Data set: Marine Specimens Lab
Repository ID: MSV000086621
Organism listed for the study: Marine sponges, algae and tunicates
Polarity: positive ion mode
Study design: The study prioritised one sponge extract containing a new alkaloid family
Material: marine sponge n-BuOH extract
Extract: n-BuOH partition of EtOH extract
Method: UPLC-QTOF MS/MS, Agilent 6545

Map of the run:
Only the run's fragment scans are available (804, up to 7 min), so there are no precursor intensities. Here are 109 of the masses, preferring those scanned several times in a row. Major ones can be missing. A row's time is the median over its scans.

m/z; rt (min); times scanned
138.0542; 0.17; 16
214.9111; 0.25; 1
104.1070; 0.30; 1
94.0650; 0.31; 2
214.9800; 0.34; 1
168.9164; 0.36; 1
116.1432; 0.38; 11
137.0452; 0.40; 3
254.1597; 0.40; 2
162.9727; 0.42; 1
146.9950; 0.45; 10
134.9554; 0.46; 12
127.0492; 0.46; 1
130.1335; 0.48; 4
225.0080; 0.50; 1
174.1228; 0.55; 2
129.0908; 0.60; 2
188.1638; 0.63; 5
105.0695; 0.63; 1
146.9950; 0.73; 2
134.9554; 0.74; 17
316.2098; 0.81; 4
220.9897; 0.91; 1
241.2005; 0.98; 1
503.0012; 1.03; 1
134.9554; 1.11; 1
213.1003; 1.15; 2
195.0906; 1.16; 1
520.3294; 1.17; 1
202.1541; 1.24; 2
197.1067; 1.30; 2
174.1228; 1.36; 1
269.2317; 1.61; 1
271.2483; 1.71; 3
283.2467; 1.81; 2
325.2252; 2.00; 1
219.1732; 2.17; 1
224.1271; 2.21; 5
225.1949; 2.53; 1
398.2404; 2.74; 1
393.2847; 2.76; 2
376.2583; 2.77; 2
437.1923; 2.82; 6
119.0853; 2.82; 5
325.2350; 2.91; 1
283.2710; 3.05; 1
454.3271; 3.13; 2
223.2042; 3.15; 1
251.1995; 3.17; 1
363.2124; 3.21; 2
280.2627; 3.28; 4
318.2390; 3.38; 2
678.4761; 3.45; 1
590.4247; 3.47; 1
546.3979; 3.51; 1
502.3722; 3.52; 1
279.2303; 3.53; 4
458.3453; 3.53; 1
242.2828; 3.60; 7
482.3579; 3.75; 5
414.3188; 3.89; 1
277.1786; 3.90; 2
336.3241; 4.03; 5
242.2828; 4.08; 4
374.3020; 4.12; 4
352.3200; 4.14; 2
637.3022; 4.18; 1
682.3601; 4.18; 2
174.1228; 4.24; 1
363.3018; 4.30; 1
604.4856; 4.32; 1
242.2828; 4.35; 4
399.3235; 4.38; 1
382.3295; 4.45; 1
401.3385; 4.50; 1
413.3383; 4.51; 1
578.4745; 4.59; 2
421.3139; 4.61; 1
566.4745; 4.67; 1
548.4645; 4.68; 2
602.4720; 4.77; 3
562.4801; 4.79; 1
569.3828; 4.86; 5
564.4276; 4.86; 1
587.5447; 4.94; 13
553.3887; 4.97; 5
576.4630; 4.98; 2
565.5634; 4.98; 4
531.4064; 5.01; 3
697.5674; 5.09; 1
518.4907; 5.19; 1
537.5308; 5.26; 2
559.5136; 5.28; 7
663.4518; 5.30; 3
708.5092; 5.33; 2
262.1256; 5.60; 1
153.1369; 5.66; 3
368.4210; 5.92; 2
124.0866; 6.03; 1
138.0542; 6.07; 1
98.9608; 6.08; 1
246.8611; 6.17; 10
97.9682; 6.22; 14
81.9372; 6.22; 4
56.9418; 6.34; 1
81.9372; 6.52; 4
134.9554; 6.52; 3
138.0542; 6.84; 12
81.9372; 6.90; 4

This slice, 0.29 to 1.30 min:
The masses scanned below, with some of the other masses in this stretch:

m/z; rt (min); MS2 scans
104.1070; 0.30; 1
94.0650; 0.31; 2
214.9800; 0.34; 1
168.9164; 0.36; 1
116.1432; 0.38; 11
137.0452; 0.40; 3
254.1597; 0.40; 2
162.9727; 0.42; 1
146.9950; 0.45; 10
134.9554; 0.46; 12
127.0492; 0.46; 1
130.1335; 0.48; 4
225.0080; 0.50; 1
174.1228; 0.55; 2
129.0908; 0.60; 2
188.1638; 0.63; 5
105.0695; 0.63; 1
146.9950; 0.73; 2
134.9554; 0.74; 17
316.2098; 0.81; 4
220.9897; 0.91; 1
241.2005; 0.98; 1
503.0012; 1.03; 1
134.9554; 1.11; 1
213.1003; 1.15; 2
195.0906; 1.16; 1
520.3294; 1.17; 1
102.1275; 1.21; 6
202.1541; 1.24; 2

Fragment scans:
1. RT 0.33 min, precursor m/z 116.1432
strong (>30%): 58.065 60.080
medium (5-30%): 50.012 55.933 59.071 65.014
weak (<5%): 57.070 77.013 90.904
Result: The ion is C7H18N+. Likely class: Organonitrogen compounds.
Peak formulas, by exact mass:
m/z 57.070 C4H9+ loss of C3H9N
m/z 58.065 C3H8N+ loss of C4H10
m/z 60.080 C3H10N+ loss of C4H8
Ranked candidates for C7H18N [M]+:
butyl(trimethyl)azanium, CCCC[N+](C)(C)C 0.46
trimethyl(2-methylpropyl)azanium, CC(C)C[N+](C)(C)C 0.04
other 0.50

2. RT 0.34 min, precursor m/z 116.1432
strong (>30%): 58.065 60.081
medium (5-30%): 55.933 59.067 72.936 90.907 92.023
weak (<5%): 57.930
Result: The ion is C7H18N+. Likely class: Organonitrogen compounds.
Peak formulas, by exact mass:
m/z 58.065 C3H8N+ loss of C4H10
m/z 60.081 C3H10N+ loss of C4H8
Ranked candidates for C7H18N [M]+:
butyl(trimethyl)azanium, CCCC[N+](C)(C)C 0.46
trimethyl(2-methylpropyl)azanium, CC(C)C[N+](C)(C)C 0.04
other 0.50

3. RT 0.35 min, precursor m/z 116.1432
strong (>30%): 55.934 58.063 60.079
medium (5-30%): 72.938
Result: Best ion formula, uncertain: C7H18N+. The call may need more than this one scan. Much of the strong signal is not assigned to this ion.

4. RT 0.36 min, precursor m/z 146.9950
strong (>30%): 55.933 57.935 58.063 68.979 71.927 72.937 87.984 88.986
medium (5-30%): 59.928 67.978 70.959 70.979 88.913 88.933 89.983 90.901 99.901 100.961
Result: Likely inorganic or metal-containing ion. This scan alone may not settle the call.

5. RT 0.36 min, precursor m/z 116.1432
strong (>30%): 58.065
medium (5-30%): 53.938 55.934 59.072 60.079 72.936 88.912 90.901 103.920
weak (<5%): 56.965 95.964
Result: The ion is C7H18N+.
Peak formulas, by exact mass:
m/z 58.065 C3H8N+ loss of C4H10
Ranked candidates for C7H18N [M]+:
butyl(trimethyl)azanium, CCCC[N+](C)(C)C 0.46
trimethyl(2-methylpropyl)azanium, CC(C)C[N+](C)(C)C 0.04
other 0.50

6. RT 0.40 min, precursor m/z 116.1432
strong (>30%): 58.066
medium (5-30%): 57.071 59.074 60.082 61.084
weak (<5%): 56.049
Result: The ion is C7H18N+. Likely class: Organonitrogen compounds.
Peak formulas, by exact mass:
m/z 57.071 C4H9+ loss of C3H9N
m/z 58.066 C3H8N+ loss of C4H10
m/z 60.082 C3H10N+ loss of C4H8
Ranked candidates for C7H18N [M]+:
butyl(trimethyl)azanium, CCCC[N+](C)(C)C 0.46
trimethyl(2-methylpropyl)azanium, CC(C)C[N+](C)(C)C 0.04
other 0.50

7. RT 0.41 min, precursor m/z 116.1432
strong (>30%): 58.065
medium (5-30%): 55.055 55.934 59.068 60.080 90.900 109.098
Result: The ion is C7H18N+. Likely class: Organonitrogen compounds.
Peak formulas, by exact mass:
m/z 55.055 C4H7+
m/z 58.065 C3H8N+ loss of C4H10
m/z 60.080 C3H10N+ loss of C4H8
Ranked candidates for C7H18N [M]+:
butyl(trimethyl)azanium, CCCC[N+](C)(C)C 0.46
trimethyl(2-methylpropyl)azanium, CC(C)C[N+](C)(C)C 0.04
other 0.50

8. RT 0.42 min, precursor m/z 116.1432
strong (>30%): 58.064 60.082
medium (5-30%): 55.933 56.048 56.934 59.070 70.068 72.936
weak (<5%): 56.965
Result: The ion is C7H18N+.
Peak formulas, by exact mass:
m/z 58.064 C3H8N+ loss of C4H10
m/z 60.082 C3H10N+ loss of C4H8
Ranked candidates for C7H18N [M]+:
butyl(trimethyl)azanium, CCCC[N+](C)(C)C 0.46
trimethyl(2-methylpropyl)azanium, CC(C)C[N+](C)(C)C 0.04
other 0.50

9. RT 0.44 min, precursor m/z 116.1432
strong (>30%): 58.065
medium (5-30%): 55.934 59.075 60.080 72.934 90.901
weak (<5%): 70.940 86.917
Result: The ion is C7H18N+.
Peak formulas, by exact mass:
m/z 58.065 C3H8N+ loss of C4H10
m/z 60.080 C3H10N+ loss of C4H8
Ranked candidates for C7H18N [M]+:
butyl(trimethyl)azanium, CCCC[N+](C)(C)C 0.46
trimethyl(2-methylpropyl)azanium, CC(C)C[N+](C)(C)C 0.04
other 0.50

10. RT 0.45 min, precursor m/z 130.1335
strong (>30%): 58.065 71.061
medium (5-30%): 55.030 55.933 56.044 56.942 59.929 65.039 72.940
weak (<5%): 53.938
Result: The ion is C6H16N3+. Likely class: Organonitrogen compounds.
Peak formulas, by exact mass:
m/z 55.030 C2H3N2+
m/z 58.065 C3H8N+ loss of C3H8N2
m/z 65.039 C5H5+
m/z 71.061 C3H7N2+ loss of C3H9N
Ranked candidates for C6H16N3 [M]+:
(N,N-dimethylcarbamimidoyl)-trimethylazanium, CN(C)C(=N)[N+](C)(C)C 0.22
(N,N'-dimethylcarbamimidoyl)-trimethylazanium, CN=C(NC)[N+](C)(C)C 0.07
CN=C(N)C[N+](C)(C)C (in silico) 0.04
other 0.67

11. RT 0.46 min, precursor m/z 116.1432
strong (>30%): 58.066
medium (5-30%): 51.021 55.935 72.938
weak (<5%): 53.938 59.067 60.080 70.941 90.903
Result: The ion is C7H18N+. Likely class: Organonitrogen compounds.
Peak formulas, by exact mass:
m/z 58.066 C3H8N+ loss of C4H10
m/z 60.080 C3H10N+ loss of C4H8
Ranked candidates for C7H18N [M]+:
butyl(trimethyl)azanium, CCCC[N+](C)(C)C 0.46
trimethyl(2-methylpropyl)azanium, CC(C)C[N+](C)(C)C 0.04
other 0.50

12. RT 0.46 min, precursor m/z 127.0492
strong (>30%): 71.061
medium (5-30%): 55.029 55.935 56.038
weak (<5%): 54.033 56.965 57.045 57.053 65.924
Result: Ion C5H7N2O2+, likely [M+H]+ of C5H6N2O2; structure open.
Peak formulas, by exact mass:
m/z 54.033 C3H4N+ loss of C2H3NO2
m/z 55.029 C2H3N2+ loss of C3H4O2
m/z 57.045 C2H5N2+ loss of C3H2O2
m/z 71.061 C3H7N2+ loss of C2O2

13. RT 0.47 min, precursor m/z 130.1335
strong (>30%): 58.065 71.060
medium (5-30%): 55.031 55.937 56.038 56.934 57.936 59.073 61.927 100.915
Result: The ion is C6H16N3+.
Peak formulas, by exact mass:
m/z 58.065 C3H8N+ loss of C3H8N2
m/z 71.060 C3H7N2+ loss of C3H9N
Ranked candidates for C6H16N3 [M]+:
(N,N-dimethylcarbamimidoyl)-trimethylazanium, CN(C)C(=N)[N+](C)(C)C 0.22
(N,N'-dimethylcarbamimidoyl)-trimethylazanium, CN=C(NC)[N+](C)(C)C 0.07
CN=C(N)C[N+](C)(C)C (in silico) 0.04
other 0.67

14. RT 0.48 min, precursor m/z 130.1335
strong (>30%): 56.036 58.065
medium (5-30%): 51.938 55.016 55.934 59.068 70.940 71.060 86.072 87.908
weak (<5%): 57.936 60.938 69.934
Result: Ion C6H16N3+, likely [M+H]+ of C6H15N3; structure open.
Peak formulas, by exact mass:
m/z 58.065 C3H8N+ loss of C3H8N2
m/z 71.060 C3H7N2+ loss of C3H9N
m/z 86.072 C3H8N3+ loss of C3H8
Ranked candidates for C6H15N3 [M+H]+:
1,4,7-Triazacyclononane, C1CNCCNCCN1 0.36
other 0.64

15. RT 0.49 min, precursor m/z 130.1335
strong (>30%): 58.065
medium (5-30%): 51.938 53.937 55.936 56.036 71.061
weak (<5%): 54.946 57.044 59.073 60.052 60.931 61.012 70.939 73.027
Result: The ion is C6H16N3+.
Peak formulas, by exact mass:
m/z 58.065 C3H8N+ loss of C3H8N2
m/z 71.061 C3H7N2+ loss of C3H9N

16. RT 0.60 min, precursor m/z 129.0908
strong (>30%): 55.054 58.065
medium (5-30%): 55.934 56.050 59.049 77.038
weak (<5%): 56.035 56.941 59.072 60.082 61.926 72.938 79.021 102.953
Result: Ion C7H13O2+, likely [M+H]+ of C7H12O2; structure open. Much of the strong signal is not assigned to this ion.

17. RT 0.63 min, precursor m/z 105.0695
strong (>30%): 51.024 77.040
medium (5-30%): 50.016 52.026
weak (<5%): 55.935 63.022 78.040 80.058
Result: The ion is C8H9+.
Peak formulas, by exact mass:
m/z 51.024 C4H3+ loss of C4H6
m/z 63.022 C5H3+ loss of C3H6
m/z 77.040 C6H5+ loss of C2H4

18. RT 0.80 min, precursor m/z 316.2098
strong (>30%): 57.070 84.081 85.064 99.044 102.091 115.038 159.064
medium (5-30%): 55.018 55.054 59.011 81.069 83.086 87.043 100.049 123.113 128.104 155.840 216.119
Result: Ion C16H30NO5+, likely [M+H]+ of C16H29NO5; structure open.
Peak formulas, by exact mass:
m/z 55.018 C3H3O+
m/z 55.054 C4H7+
m/z 57.070 C4H9+
m/z 81.069 C6H9+
m/z 83.086 C6H11+
m/z 84.081 C5H10N+
m/z 85.064 C5H9O+
m/z 87.043 C4H7O2+
m/z 99.044 C5H7O2+
m/z 102.091 C5H12NO+
m/z 115.038 C5H7O3+
m/z 159.064 C7H11O4+
Ranked candidates for C16H29NO5 [M+H]+:
COC(=O)CCC(=O)OCCN1C(C)(C)CC(O)CC1(C)C 0.49
C=C(CC(=O)OC)OOCCN1C(C)(C)CC(O)CC1(C)C 0.15
COC(=O)CCC(=O)OCCN1C(C)(C)CCC(O)C1(C)C 0.06
other 0.30

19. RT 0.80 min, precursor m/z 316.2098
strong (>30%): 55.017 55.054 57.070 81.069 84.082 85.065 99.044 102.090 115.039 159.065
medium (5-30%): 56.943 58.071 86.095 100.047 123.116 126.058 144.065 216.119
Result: Ion C16H30NO5+, likely [M+H]+ of C16H29NO5; structure open.
Peak formulas, by exact mass:
m/z 55.017 C3H3O+
m/z 55.054 C4H7+
m/z 57.070 C4H9+
m/z 81.069 C6H9+
m/z 84.082 C5H10N+
m/z 85.065 C5H9O+
m/z 86.095 C5H12N+
m/z 99.044 C5H7O2+
m/z 102.090 C5H12NO+
m/z 115.039 C5H7O3+
m/z 123.116 C9H15+
m/z 144.065 C6H10NO3+
m/z 159.065 C7H11O4+
Ranked candidates for C16H29NO5 [M+H]+:
COC(=O)CCC(=O)OCCN1C(C)(C)CC(O)CC1(C)C 0.49
C=C(CC(=O)OC)OOCCN1C(C)(C)CC(O)CC1(C)C 0.15
COC(=O)CCC(=O)OCCN1C(C)(C)CCC(O)C1(C)C 0.06
other 0.30

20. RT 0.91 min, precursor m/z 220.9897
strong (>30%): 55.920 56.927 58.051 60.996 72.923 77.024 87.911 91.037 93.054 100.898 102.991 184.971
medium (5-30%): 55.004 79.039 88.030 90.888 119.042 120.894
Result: Losses from the precursor: 2 H2O to 184.971.

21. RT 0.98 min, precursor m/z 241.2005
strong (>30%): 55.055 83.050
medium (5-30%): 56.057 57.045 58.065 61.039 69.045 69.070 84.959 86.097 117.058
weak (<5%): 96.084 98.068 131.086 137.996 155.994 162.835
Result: Best ion formula, uncertain: C12H25N4O+.
Peak formulas, by exact mass:
m/z 55.055 C4H7+
m/z 57.045 C2H5N2+
m/z 58.065 C3H8N+
m/z 69.045 C3H5N2+
m/z 69.070 C5H9+
m/z 83.050 C5H7O+
m/z 86.097 C5H12N+
m/z 131.086 C10H11+

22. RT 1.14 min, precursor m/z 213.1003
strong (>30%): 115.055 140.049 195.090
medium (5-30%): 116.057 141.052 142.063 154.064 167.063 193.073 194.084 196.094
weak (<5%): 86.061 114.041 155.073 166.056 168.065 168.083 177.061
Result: Ion C13H13N2O+, likely [M+H]+ of C13H12N2O; structure open.
Peak formulas, by exact mass:
m/z 115.055 C9H7+ loss of C4H6N2O
m/z 140.049 C10H6N+ loss of C3H7NO
m/z 154.064 C11H8N+ loss of C2H5NO
m/z 195.090 C13H11N2+ loss of H2O
Ranked candidates for C13H12N2O [M+H]+:
Cordysinin C, CC(O)c1nccc2c1[nH]c1ccccc12 0.49
2-(9H-beta-Carbolin-1-yl)ethanol, OCCc1nccc2c1[nH]c1ccccc12 0.07
2-(1H-perimidin-2-yl)ethanol, OCCC1=Nc2cccc3cccc(c23)N1 0.06
1-(1H-perimidin-2-yl)ethanol, CC(O)C1=Nc2cccc3cccc(c23)N1 0.05
other 0.33

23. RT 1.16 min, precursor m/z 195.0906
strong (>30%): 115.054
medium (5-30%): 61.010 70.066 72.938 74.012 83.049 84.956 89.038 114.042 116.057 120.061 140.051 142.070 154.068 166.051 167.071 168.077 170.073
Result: Comes out with scan 22, and together they fit one molecule, C13H12N2O, as [M+H]+ there and [M+H-H2O]+ here. That would make the ion C13H11N2+.
Peak formulas, by exact mass:
m/z 89.038 C7H5+
m/z 115.054 C9H7+ loss of C4H4N2

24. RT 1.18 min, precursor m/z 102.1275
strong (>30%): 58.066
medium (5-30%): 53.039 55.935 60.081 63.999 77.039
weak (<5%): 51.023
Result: Ion C6H16N+, likely [M+H]+ of C6H15N; structure open. Likely class: Organonitrogen compounds.
Peak formulas, by exact mass:
m/z 58.066 C3H8N+ loss of C3H8
m/z 60.081 C3H10N+ loss of C3H6
Ranked candidates for C6H15N [M+H]+:
1,3-Dimethylbutylamine, CC(C)CC(C)N 0.44
Triethylamine, CCN(CC)CC 0.10
4-methylpentan-1-amine, CC(C)CCCN 0.07
N,N-dimethylbutylamine, CCCCN(C)C 0.04
other 0.35

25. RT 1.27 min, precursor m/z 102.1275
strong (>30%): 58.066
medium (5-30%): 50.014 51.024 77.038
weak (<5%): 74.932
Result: Ion C6H16N+, likely [M+H]+ of C6H15N; structure open. Likely class: Organonitrogen compounds.
Peak formulas, by exact mass:
m/z 58.066 C3H8N+ loss of C3H8
Ranked candidates:
Triethylamine, CCN(CC)CC as [M+H]+ 0.40
trimethyl(propyl)azanium, CCC[N+](C)(C)C as [M]+ 0.22
N,N-dimethylbutylamine, CCCCN(C)C as [M+H]+ 0.05
diethyl(dimethyl)azanium, CC[N+](C)(C)CC as [M]+ 0.04
other 0.29

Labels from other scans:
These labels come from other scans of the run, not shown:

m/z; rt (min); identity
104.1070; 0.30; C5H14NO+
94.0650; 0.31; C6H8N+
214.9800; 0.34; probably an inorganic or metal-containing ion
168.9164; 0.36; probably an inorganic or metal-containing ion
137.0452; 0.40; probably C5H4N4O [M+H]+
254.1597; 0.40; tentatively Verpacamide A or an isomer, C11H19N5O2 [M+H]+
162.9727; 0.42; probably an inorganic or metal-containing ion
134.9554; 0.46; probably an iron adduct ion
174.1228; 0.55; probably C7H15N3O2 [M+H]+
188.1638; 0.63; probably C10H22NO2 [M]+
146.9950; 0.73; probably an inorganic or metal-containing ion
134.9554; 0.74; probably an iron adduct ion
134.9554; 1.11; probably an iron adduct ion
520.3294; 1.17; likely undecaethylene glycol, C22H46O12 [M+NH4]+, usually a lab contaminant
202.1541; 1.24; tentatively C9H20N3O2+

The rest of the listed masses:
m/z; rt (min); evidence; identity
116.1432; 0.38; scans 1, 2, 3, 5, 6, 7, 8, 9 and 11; C7H18N+
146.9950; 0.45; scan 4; probably an inorganic or metal-containing ion
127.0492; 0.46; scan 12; probably C5H6N2O2 [M+H]+
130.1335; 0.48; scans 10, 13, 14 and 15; probably C6H15N3 [M+H]+
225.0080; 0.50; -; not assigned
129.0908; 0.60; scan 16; probably C7H12O2 [M+H]+ (the spectrum may be mixed)
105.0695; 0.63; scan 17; C8H9+
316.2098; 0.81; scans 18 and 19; probably C16H29NO5 [M+H]+
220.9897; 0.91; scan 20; not assigned
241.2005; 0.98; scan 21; tentatively C12H25N4O+
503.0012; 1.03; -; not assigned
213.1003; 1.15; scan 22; probably C13H12N2O [M+H]+
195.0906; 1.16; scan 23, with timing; probably [M+H-H2O]+ of the molecule that gives 213.1003 (C13H12N2O)
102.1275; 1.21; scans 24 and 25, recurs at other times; probably C6H15N [M+H]+ (perhaps background, or a peak's tail)

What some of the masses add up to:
- At 1.15 min, 2 masses probably come from one molecule, C13H12N2O: 213.1003 [M+H]+ and 195.0906 [M+H-H2O]+.